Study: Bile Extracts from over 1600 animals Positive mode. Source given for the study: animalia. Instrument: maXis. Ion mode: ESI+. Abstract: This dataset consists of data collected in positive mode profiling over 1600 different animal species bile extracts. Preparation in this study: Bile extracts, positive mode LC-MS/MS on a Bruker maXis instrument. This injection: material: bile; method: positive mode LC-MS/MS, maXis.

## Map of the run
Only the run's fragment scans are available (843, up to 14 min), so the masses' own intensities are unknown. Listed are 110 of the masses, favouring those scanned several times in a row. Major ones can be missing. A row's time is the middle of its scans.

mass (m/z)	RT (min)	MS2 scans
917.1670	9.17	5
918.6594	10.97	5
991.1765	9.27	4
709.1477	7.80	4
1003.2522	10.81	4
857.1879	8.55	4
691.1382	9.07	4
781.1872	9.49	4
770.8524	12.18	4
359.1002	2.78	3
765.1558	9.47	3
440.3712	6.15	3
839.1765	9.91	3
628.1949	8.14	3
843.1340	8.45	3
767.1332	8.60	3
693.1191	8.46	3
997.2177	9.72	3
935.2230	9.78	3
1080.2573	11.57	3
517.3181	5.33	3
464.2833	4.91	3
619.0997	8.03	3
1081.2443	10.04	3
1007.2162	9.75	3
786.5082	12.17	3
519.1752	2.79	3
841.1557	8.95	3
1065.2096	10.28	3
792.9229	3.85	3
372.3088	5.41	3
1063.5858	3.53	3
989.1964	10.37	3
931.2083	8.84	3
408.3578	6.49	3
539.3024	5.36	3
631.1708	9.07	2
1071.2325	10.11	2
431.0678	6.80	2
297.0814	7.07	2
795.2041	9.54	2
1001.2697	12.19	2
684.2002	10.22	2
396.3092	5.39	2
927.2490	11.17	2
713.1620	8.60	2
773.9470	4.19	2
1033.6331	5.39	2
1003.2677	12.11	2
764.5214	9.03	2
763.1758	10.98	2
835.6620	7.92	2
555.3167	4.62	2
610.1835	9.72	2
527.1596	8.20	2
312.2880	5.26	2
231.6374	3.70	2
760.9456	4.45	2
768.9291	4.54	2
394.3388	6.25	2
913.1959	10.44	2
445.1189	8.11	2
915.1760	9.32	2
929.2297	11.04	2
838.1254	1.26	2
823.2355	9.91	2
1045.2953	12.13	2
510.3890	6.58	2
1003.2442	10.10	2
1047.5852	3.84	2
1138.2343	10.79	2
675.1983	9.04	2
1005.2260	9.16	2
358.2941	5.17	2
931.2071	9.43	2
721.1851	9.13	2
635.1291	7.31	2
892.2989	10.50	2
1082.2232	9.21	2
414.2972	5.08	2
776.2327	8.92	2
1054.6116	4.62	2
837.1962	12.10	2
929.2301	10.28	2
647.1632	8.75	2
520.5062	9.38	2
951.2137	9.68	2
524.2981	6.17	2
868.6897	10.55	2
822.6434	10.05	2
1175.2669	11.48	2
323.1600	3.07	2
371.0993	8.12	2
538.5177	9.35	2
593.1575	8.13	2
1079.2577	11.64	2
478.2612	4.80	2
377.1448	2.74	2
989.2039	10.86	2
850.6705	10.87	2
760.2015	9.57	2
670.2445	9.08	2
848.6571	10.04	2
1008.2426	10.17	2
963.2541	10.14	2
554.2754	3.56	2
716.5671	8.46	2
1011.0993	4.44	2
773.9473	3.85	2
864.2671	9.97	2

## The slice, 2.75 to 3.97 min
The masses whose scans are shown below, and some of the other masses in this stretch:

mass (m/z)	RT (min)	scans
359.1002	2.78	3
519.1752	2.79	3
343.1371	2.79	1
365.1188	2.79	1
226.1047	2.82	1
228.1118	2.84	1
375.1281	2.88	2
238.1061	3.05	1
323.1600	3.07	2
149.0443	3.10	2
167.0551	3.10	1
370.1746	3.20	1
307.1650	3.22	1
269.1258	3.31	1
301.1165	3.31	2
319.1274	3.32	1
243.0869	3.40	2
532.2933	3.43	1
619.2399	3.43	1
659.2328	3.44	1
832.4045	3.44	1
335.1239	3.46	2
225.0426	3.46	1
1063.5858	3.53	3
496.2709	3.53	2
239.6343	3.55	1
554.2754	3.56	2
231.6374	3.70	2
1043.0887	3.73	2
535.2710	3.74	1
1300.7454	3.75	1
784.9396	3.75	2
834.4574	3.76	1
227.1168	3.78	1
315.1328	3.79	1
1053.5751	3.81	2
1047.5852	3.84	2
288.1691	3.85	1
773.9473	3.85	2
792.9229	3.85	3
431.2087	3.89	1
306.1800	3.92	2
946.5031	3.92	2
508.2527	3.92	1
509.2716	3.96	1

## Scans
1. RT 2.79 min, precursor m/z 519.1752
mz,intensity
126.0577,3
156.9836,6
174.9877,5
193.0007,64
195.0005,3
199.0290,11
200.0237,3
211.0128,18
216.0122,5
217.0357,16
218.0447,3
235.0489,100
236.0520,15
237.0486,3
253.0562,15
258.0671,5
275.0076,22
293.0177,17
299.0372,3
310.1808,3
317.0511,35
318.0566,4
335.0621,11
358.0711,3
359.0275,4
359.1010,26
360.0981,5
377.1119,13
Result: Ranked ion formulas (unconfirmed): C28H27N2O8+ 0.13.

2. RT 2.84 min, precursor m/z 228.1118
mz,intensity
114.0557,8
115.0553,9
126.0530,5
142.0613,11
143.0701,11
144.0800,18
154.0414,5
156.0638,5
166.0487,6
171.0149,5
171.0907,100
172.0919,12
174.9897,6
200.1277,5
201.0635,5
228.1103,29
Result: Low-mass fragments fit 171.0907 C11H11N2+, 144.0800 C10H10N+. Ranked ion formulas (unconfirmed): C13H14N3O+ 0.11.

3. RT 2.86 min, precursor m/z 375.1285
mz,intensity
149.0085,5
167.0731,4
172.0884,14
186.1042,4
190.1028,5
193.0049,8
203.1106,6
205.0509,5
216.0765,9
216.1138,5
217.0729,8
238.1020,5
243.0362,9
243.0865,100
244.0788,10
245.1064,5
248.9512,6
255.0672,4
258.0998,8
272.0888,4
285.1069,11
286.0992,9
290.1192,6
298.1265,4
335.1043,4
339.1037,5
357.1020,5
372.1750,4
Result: Ion C17H19N4O6+, likely [M+H]+ of C17H18N4O6; structure open. This scan alone may not settle the call.
Chance of each structure for C17H18N4O6 [M+H]+:
  1-(a-ribofuranosyl)-lumichrome, Cc1cc2nc3c(=O)[nH]c(=O)n(C4OC(CO)C(O)C4O)c3nc2cc1C, p=17%
  Cc1cc2nc3c(=O)[nH]c(=O)nc-3n(C3OC(CO)C(O)C3O)c2cc1C, p=4%
  Vitamin B2 aldehyde, Cc1cc2nc3c(=O)[nH]c(=O)nc-3n(CC(O)C(O)C(O)C=O)c2cc1C, p=4%
  Cc1cc2nc3c(=O)n(C4OC(CO)C(O)C4O)c(=O)nc-3[nH]c2cc1C (in silico), p=3%
  Cc1cc2nc3c(=O)[nH]c(=O)nc-3n(CC3OC(O)C(O)C3O)c2cc1C, p=3%
  not listed, p=69%
Peak formulas, by exact mass:
  172.0884 C12H12O+•
  216.0765 C11H10N3O2+
  243.0362 C7H7N4O6+
  243.0865 C12H11N4O2+
  244.0788 C8H12N4O5+•

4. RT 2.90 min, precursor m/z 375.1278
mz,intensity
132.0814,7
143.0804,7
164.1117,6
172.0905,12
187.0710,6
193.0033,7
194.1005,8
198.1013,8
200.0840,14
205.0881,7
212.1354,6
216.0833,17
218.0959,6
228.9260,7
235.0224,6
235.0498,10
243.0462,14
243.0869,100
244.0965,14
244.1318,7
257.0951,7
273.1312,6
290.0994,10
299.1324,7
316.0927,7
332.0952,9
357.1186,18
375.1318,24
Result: Ion C17H19N4O6+, likely [M+H]+ of C17H18N4O6; structure open. This scan alone may not settle the call.
Chance of each structure for C17H18N4O6 [M+H]+:
  1-(a-ribofuranosyl)-lumichrome, Cc1cc2nc3c(=O)[nH]c(=O)n(C4OC(CO)C(O)C4O)c3nc2cc1C, p=15%
  Vitamin B2 aldehyde, Cc1cc2nc3c(=O)[nH]c(=O)nc-3n(CC(O)C(O)C(O)C=O)c2cc1C, p=7%
  Cc1cc2nc3c(=O)n(C4OC(CO)C(O)C4O)c(=O)nc-3[nH]c2cc1C (in silico), p=3%
  not listed, p=75%
Peak formulas, by exact mass:
  132.0814 C9H10N+
  143.0804 C6H11N2O2+
  187.0710 C7H11N2O4+
  198.1013 C12H12N3+
  218.0959 C16H12N+
  235.0224 C11H7O6+
  243.0869 C12H11N4O2+
  244.0965 C14H14NO3+
  244.1318 C15H18NO2+
  316.0927 C15H14N3O5+ loss of C2H5NO
  357.1186 C17H17N4O5+ loss of H2O
  375.1318 C17H19N4O6+ (precursor)

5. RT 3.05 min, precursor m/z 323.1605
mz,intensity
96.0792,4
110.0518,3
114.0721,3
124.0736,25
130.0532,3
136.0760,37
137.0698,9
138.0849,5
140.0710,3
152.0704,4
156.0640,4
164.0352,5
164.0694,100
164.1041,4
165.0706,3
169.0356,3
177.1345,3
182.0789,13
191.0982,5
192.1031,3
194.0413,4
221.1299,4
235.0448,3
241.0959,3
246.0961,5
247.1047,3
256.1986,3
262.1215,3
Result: Tentative composition C16H23N2O5+. This scan alone may not settle the call.
Peak formulas, by exact mass:
  136.0760 C8H10NO+
  137.0698 C7H9N2O+
  164.0694 C9H10NO2+

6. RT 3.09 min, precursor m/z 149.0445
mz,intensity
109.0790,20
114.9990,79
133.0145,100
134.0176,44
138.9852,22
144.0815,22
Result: Tentative composition C5H9O5+. This scan alone may not settle the call. Much of the strong signal is not assigned to this ion.

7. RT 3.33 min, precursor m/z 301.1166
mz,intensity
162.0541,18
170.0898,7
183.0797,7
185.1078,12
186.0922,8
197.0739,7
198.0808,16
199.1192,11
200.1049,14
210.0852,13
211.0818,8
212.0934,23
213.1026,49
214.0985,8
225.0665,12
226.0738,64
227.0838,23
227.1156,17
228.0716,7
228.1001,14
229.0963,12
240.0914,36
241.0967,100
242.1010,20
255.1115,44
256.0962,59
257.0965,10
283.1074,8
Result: Ion C16H17N2O4+, likely [M+H]+ of C16H16N2O4; structure open.
Peak formulas, by exact mass:
  162.0541 C9H8NO2+
  183.0797 C13H11O+
  185.1078 C12H13N2+
  212.0934 C13H12N2O+•
  213.1026 C13H13N2O+ loss of C3H4O3
  226.0738 C13H10N2O2+•
  228.1001 C14H14NO2+ loss of C2H3NO2
  229.0963 C13H13N2O2+ loss of C3H4O2
  241.0967 C14H13N2O2+ loss of C2H4O2
  255.1115 C15H15N2O2+ loss of CH2O2
  256.0962 C15H14NO3+ loss of CH3NO
  283.1074 C16H15N2O3+ loss of H2O

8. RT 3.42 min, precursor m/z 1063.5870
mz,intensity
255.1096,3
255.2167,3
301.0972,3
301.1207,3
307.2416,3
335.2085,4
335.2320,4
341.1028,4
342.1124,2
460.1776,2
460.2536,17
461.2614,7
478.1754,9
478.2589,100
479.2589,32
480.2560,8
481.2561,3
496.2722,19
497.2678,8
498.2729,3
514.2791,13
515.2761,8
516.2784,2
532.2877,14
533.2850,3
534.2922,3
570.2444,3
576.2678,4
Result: Ion C46H83N10O18+, likely [2M+H]+ of C23H41N5O9; structure open. Class: Carboxylic acids and derivatives. Another ion of the same compound would help confirm this.

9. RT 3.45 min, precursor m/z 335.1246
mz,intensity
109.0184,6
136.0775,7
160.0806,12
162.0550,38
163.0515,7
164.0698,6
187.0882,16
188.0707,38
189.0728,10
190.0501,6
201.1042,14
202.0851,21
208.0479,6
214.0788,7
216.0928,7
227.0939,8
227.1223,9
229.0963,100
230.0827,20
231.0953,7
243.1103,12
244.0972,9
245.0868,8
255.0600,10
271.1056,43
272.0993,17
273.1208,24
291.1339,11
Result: Losses from the precursor: CO2 to 291.1339.

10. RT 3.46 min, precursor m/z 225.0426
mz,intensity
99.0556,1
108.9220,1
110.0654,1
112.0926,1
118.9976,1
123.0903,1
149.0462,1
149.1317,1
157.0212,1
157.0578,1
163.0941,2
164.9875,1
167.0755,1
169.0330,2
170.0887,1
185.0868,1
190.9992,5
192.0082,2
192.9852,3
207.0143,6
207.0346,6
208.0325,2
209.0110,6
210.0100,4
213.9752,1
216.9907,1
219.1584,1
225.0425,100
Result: Low-mass fragments fit 99.0556 C4H7N2O+.

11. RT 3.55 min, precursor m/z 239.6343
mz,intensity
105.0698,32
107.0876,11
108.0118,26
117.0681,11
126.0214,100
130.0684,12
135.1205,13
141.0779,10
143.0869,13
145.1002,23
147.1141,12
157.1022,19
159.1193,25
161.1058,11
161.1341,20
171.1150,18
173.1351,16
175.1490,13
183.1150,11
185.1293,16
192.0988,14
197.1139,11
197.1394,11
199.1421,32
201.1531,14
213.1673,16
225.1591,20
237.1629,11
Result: No confident match or formula.

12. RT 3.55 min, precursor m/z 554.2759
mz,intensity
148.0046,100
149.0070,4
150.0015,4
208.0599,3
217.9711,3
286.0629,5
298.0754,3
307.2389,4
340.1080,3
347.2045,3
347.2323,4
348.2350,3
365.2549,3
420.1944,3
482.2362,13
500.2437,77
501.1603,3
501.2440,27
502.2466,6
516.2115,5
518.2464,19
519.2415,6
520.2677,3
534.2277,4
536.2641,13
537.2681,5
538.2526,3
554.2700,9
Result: Composition C26H45NNaO8S+; not identified further. This scan alone may not settle the call.

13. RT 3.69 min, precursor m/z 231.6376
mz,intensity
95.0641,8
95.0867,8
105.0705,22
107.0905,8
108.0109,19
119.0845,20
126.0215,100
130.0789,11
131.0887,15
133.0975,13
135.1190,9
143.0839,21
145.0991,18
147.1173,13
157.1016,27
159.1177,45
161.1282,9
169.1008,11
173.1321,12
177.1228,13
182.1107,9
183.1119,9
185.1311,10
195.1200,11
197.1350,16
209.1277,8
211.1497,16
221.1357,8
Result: Unassigned.

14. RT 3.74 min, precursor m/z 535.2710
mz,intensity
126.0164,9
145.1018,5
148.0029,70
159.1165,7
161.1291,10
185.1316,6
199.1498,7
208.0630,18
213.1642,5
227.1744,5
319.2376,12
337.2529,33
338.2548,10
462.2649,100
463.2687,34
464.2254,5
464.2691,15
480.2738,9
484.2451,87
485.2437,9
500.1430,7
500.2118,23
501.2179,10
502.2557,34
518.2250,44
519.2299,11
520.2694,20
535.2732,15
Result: Tentative composition C27H44NaO7S+. Another ion of the same compound would help confirm this.

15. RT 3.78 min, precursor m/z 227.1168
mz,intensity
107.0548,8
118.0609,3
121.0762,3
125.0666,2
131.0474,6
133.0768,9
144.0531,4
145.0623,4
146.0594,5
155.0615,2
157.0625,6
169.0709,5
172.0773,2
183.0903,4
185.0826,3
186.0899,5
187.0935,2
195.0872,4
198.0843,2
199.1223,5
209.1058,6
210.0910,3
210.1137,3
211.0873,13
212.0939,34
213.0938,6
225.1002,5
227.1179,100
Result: Composition C14H15N2O+; not identified further.

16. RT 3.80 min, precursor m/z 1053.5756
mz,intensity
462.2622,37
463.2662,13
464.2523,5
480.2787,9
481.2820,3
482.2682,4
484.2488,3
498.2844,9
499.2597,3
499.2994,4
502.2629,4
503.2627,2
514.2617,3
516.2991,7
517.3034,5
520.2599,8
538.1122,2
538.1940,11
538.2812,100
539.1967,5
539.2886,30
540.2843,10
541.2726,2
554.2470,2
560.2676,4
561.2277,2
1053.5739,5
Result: Composition C52H90N2NaO14S2+; not identified further. Much of the strong signal is not assigned to this ion.

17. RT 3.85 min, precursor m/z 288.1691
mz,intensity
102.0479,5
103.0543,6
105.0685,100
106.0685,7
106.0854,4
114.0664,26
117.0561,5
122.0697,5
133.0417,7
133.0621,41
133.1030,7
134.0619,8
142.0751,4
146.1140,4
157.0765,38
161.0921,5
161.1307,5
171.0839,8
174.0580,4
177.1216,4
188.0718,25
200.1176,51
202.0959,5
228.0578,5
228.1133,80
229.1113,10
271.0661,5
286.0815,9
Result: Tentative composition C16H22N3O2+. Another ion of the same compound would help confirm this.
Peak formulas, by exact mass:
  103.0543 C8H7+
  106.0854 C4H12NO2+
  114.0664 C4H8N3O+
  157.0765 C10H9N2+
  200.1176 C12H14N3+ loss of C4H8O2
  202.0959 C11H12N3O+ loss of C5H10O
  228.1133 C13H14N3O+ loss of C3H8O

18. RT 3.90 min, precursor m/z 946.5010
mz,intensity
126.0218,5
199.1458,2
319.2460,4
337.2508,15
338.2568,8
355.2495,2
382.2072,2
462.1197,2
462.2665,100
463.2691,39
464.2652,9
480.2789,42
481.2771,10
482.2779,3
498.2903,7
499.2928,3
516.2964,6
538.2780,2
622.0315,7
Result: Tentative composition C47H77O19+. What was isolated is the M+1 isotope of that ion.

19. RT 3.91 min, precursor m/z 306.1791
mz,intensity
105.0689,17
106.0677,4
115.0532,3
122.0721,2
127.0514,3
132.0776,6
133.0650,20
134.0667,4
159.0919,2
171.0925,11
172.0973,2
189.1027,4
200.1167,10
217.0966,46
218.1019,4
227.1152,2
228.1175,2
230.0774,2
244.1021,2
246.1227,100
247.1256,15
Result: Ion C16H24N3O3+, likely [M+H]+ of C16H23N3O3; structure open.
Peak formulas, by exact mass:
  105.0689 C8H9+
  133.0650 C9H9O+
  200.1167 C12H14N3+
  217.0966 C12H13N2O2+ loss of C4H11NO
  246.1227 C13H16N3O2+ loss of C3H8O

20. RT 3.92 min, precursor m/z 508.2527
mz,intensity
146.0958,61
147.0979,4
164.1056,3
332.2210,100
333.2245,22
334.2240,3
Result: Tentative composition C26H38NO9+.
Peak formulas, by exact mass:
  146.0958 C10H12N+
  332.2210 C20H30NO3+

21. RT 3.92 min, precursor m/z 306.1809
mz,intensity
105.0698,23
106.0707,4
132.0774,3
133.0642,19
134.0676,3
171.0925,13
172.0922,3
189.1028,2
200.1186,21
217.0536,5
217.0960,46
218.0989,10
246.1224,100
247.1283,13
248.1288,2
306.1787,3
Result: Ion C16H24N3O3+, likely [M+H]+ of C16H23N3O3; structure open.
Peak formulas, by exact mass:
  105.0698 C8H9+
  133.0642 C9H9O+
  217.0960 C12H13N2O2+ loss of C4H11NO
  246.1224 C13H16N3O2+ loss of C3H8O
  306.1787 C16H24N3O3+ (precursor)

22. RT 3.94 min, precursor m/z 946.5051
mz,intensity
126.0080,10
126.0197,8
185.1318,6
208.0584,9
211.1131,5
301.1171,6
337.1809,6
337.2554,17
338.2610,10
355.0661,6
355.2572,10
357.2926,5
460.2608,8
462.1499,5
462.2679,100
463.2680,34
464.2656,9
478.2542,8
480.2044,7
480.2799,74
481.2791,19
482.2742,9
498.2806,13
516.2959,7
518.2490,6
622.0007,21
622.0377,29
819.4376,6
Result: Tentative composition C47H77O19+. What was isolated is the M+1 isotope of that ion.

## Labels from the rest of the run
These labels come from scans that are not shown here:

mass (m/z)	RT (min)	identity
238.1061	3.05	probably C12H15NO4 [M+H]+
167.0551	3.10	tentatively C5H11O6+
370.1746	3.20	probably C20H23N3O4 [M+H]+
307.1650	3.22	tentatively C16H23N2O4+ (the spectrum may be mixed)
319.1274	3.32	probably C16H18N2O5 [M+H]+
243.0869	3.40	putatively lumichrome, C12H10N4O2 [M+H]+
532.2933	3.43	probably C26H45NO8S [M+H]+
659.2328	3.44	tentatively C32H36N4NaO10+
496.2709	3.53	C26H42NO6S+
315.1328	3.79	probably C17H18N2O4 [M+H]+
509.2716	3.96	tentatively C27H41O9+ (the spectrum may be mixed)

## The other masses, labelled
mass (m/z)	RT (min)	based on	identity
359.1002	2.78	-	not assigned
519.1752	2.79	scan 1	not assigned
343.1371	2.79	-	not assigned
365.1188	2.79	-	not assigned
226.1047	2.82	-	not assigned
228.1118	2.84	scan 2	not assigned
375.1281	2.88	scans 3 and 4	probably C17H18N4O6 [M+H]+
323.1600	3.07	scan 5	tentatively C16H23N2O5+
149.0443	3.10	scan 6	tentatively C5H9O5+ (the spectrum may be mixed)
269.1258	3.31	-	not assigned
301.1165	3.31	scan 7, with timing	probably [M+H-H2O]+ of the molecule that gives 319.1274 (C16H18N2O5)
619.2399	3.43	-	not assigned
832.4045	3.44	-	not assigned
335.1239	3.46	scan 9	not assigned
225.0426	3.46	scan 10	not assigned
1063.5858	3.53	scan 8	probably C23H41N5O9 [2M+H]+
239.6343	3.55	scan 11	not assigned
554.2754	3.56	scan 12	probably C26H45NNaO8S+
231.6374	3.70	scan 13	not assigned
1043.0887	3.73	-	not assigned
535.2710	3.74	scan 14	tentatively C27H44NaO7S+
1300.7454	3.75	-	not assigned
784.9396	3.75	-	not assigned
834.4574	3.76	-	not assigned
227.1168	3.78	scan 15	probably C14H15N2O+
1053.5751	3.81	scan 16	probably C52H90N2NaO14S2+ (the spectrum may be mixed)
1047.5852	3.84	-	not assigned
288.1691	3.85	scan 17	tentatively C16H22N3O2+
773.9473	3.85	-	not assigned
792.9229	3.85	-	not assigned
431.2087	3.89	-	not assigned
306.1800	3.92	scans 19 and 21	probably C16H23N3O3 [M+H]+
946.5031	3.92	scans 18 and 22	perhaps an isotope peak of C47H77O19+
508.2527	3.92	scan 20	tentatively C26H38NO9+

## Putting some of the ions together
- At 3.32 min, 2 masses probably come from one molecule, C16H18N2O5: 319.1274 [M+H]+ and 301.1165 [M+H-H2O]+.